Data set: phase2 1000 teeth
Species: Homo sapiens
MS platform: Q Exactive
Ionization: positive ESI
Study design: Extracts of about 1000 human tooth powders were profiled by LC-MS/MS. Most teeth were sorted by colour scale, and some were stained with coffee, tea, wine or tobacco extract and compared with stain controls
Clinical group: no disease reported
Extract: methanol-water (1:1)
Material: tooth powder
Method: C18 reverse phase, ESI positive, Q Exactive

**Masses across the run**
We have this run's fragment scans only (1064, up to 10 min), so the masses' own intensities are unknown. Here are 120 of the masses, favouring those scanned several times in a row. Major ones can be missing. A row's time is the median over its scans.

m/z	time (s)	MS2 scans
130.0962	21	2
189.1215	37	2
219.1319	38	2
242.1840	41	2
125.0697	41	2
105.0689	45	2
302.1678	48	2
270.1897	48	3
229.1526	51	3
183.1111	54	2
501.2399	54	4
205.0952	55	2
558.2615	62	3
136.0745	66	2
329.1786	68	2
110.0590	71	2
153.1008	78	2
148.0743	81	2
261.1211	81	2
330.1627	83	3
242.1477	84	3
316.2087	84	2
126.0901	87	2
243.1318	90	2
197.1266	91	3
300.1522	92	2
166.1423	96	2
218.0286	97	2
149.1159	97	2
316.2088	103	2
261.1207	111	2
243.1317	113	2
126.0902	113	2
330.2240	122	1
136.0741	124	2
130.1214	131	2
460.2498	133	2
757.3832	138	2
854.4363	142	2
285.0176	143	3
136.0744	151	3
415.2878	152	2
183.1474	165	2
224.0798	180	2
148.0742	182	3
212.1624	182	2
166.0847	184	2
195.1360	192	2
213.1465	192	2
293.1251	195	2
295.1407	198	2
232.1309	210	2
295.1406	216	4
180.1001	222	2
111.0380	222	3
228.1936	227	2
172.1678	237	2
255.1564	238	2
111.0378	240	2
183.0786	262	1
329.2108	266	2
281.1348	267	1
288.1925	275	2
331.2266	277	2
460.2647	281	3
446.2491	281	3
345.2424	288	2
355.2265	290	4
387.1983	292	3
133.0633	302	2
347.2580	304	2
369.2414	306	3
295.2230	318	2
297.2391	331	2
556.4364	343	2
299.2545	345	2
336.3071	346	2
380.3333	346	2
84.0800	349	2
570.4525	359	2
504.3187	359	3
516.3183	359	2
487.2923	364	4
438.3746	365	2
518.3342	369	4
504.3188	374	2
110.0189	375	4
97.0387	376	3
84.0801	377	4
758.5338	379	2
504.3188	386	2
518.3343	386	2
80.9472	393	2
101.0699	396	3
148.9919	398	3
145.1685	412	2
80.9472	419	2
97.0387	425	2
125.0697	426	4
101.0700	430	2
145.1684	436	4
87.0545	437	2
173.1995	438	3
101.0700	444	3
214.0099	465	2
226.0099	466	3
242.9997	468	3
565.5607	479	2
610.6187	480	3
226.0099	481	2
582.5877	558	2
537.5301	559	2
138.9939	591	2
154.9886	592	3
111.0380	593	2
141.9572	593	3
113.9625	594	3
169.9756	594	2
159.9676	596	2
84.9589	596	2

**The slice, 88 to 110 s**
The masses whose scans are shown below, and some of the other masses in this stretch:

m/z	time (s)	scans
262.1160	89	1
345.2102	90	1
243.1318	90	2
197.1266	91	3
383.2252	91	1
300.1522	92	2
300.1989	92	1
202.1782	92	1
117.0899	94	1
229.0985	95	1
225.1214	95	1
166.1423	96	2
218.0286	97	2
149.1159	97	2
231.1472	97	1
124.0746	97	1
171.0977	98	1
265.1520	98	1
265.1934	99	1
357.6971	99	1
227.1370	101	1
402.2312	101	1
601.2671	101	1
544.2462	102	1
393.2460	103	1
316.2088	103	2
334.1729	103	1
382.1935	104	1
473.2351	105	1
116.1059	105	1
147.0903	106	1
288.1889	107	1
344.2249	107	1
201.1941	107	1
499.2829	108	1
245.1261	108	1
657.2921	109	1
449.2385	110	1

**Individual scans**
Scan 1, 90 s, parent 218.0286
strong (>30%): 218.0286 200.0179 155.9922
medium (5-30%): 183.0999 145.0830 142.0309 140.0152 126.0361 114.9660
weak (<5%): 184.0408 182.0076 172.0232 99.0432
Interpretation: C8H12NO2S2+; most likely C8H11NO2S2 as [M+H]+. No structure assigned. Estimated probability 0.76.

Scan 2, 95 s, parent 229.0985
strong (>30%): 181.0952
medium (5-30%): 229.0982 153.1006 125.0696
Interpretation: The ion is C10H17N2O2S+. Estimated probability 1.00.

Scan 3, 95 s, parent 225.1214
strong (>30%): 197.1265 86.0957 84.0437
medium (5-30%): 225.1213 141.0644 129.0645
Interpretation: The ion is C11H17N2O3+. Estimated probability 1.00. Class: Carboxylic acids and derivatives.

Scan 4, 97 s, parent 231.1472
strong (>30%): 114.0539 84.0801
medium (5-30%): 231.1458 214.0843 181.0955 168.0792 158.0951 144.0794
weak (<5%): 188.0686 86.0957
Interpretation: Tentative composition C14H19N2O+. Estimated probability 0.79.
Chance of each structure for C14H18N2O [M+H]+: 4-HO-MPMI, CN1CCCC1Cc1c[nH]c2cccc(O)c12 (0.16) | none of these (0.84)

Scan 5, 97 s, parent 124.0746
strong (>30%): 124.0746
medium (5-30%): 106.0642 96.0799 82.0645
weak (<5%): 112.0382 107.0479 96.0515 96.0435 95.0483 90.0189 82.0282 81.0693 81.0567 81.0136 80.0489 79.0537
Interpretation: The ion is C7H10NO+. Estimated probability 0.99.

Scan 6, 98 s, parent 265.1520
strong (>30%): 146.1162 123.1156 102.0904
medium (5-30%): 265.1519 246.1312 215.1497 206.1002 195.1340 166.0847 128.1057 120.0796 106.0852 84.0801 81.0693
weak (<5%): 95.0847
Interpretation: The ion is C14H21N2O3+. Estimated probability 1.00. Class: Carboxylic acids and derivatives.

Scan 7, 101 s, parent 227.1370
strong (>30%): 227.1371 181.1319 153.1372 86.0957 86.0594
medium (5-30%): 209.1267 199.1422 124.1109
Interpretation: C11H19N2O3+; most likely C11H18N2O3 as [M+H]+. No structure assigned. Estimated probability 0.98. Class: Carboxylic acids and derivatives.
Chance of each structure for C11H18N2O3 [M+H]+: CC(C)CC1NC(=O)C2C(O)CCN2C1=O (0.27) | cyclo(L-Leu-L-4-Hyp), CC(C)CC1NC(=O)C2CC(O)CN2C1=O (0.12) | cyclo(2-Hydroxy-Pro-Leu), CC(C)CC1NC(=O)C2(O)CCCN2C1=O (0.09) | CCC(C)C1NC(=O)C2C(O)CCN2C1=O (0.06) | CC(C)CC1N=C(O)C2CCC(O)N2C1=O (0.06) | none of these (0.40)

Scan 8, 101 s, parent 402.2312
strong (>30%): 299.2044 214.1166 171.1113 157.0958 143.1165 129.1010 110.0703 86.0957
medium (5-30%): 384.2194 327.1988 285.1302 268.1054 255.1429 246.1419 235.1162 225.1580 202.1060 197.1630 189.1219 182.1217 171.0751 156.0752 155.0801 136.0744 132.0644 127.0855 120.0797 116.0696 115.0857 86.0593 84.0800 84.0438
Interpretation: C17H32N5O6+; most likely C17H31N5O6 as [M+H]+. No structure assigned. Estimated probability 0.98. Class: Polypeptides.

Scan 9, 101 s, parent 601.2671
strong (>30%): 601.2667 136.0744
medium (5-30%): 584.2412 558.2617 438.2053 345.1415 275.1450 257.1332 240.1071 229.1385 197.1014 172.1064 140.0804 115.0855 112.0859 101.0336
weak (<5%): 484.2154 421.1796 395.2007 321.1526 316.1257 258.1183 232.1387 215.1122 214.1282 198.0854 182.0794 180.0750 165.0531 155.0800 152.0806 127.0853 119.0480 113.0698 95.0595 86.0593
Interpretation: Assigned ions: 197.1014 C8H13N4O2+, 136.0744 C8H10NO+. C27H37N8O8+; most likely C27H36N8O8 as [M+H]+. No structure assigned. Estimated probability 0.99. Class: Polypeptides.
Chance of each structure for C27H36N8O8 [M+H]+: N=C(N)NCCCC(NC(=O)CNC(N)=O)C(=O)NC(Cc1ccc(O)cc1)C(=O)NC(Cc1ccc(O)cc1)C(=O)O (in silico) (0.17) | none of these (0.83)

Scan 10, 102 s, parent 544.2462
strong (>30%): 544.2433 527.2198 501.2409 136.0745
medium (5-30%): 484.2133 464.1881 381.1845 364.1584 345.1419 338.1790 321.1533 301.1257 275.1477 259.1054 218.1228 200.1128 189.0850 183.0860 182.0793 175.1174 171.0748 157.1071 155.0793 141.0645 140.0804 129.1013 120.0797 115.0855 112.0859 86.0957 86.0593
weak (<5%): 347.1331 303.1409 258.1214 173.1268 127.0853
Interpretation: C25H34N7O7+; most likely C25H33N7O7 as [M+H]+. No structure assigned. Estimated probability 0.99. Class: Polypeptides.
Chance of each structure for C25H33N7O7 [M+H]+: N=C(N)NCCCC(NC(N)=O)C(=O)NC(Cc1ccc(O)cc1)C(=O)NC(Cc1ccc(O)cc1)C(=O)O (in silico) (0.15) | none of these (0.85)

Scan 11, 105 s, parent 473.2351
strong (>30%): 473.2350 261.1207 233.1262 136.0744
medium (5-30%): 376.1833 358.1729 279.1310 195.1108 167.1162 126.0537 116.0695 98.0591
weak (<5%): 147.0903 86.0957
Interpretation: C24H33N4O6+; most likely C24H32N4O6 as [M+H]+. No structure assigned. Estimated probability 0.99. Class: Polypeptides.
Chance of each structure for C24H32N4O6 [M+H]+: O=C(O)C1CCCN1C(=O)C(Cc1ccc(O)cc1)NC(=O)C1CCCN1C(=O)C1CCCN1 (in silico) (0.23) | none of these (0.77)

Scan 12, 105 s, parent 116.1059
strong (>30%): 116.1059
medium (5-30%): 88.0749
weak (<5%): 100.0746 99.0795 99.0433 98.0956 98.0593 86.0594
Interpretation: Assigned ions: 100.0746 C5H10NO+, 99.0795 C6H11O+, 98.0956 C6H12N+, 88.0749 C4H10NO+, 86.0594 C4H8NO+. The ion is C6H14NO+. Estimated probability 1.00. Class: Fatty Acyls.

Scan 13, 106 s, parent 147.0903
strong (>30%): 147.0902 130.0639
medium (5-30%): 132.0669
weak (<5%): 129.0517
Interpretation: C9H11N2+; most likely C9H10N2 as [M+H]+. No structure assigned. Estimated probability 0.93.
Chance of each structure for C9H10N2 [M+H]+: 1H-indol-2-ylmethanamine, NCc1cc2ccccc2[nH]1 (0.06) | (1H-Indol-3-yl)methanamine, NCc1c[nH]c2ccccc12 (0.04) | none of these (0.90)

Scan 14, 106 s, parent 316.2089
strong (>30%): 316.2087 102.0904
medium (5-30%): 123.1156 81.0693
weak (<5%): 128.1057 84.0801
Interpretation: C16H30NO5+; most likely C16H29NO5 as [M+H]+. No structure assigned. Estimated probability 0.91. Class: Fatty Acyls.
Chance of each structure for C16H29NO5 [M+H]+: COC(=O)CCC(=O)OCCN1C(C)(C)CC(O)CC1(C)C (0.11) | CC1(C)CC(OC(=O)CCCC(=O)O)CC(C)(C)N1CCO (in silico) (0.03) | COC(=O)CCC(=O)OC1CC(C)(C)N(CCO)C(C)(C)C1 (in silico) (0.03) | none of these (0.83)

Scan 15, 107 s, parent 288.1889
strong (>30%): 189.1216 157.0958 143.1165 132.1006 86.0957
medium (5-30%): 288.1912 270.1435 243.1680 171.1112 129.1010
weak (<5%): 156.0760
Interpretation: C13H26N3O4+; most likely C13H25N3O4 as [M+H]+. No structure assigned. Estimated probability 1.00. Class: Polypeptides.
Chance of each structure for C13H25N3O4 [M+H]+: Val-Gly-Leu, CC(C)CC(NC(=O)CNC(=O)C(N)C(C)C)C(=O)O (0.23) | Val-Gly-Ile, CCC(C)C(NC(=O)CNC(=O)C(N)C(C)C)C(=O)O (0.16) | none of these (0.61)

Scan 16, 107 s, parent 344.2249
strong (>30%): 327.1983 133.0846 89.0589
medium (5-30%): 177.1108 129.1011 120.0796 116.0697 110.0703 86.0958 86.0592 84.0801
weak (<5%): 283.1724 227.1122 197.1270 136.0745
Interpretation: Fragment formulas: 327.1983 C14H31O8+, 283.1724 C12H27O7+, 177.1108 C8H17O4+, 133.0846 C6H13O3+, 89.0589 C4H9O2+. The ion is C14H34NO8+. Estimated probability 1.00. Class: Organooxygen compounds.

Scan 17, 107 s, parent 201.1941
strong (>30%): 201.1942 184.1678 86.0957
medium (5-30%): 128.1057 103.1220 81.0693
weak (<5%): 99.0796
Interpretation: Losses: H3N (ammonia) to 184.1678. [M+H]+ of C11H24N2O; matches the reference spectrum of CCCCCC(=O)NCCCCCN.

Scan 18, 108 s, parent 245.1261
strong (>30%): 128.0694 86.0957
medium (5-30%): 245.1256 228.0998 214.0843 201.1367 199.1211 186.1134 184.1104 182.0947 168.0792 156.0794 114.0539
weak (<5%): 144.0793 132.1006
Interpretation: Fragments: 128.0694 C6H10NO2+, 86.0957 C5H12N+. The ion is C14H17N2O2+. Estimated probability 0.99.

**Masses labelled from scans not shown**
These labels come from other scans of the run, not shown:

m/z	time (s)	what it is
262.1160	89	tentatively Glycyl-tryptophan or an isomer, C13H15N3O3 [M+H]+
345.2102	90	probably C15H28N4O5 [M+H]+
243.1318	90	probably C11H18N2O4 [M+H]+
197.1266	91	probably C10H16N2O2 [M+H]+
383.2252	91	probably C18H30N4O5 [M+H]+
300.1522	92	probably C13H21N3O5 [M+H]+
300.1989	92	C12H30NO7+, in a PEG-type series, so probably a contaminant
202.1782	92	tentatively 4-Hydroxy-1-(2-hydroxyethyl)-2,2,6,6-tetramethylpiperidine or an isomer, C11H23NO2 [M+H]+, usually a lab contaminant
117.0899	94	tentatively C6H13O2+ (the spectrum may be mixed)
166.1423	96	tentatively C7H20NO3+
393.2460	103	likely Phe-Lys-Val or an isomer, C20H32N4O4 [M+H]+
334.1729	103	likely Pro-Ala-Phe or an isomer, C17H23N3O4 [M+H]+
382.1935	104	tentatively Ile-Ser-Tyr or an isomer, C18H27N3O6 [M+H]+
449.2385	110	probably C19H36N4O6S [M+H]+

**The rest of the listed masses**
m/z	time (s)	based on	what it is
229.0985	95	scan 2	C10H17N2O2S+
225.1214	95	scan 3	C11H17N2O3+
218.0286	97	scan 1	probably C8H11NO2S2 [M+H]+
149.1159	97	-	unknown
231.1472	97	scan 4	tentatively C14H19N2O+
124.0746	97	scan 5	C7H10NO+
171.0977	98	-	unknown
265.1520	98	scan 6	C14H21N2O3+
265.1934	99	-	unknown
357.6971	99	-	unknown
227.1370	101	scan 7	probably C11H18N2O3 [M+H]+
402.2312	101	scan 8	probably C17H31N5O6 [M+H]+
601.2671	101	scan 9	probably C27H36N8O8 [M+H]+
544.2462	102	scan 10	probably C25H33N7O7 [M+H]+
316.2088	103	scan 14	probably C16H29NO5 [M+H]+
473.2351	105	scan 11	probably C24H32N4O6 [M+H]+
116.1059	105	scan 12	C6H14NO+
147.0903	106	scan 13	probably C9H10N2 [M+H]+
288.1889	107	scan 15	probably C13H25N3O4 [M+H]+
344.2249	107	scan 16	C14H34NO8+, in a PEG-type series, so probably a contaminant
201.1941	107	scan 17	putatively CCCCCC(=O)NCCCCCN, C11H24N2O [M+H]+
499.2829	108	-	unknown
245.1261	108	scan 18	C14H17N2O2+
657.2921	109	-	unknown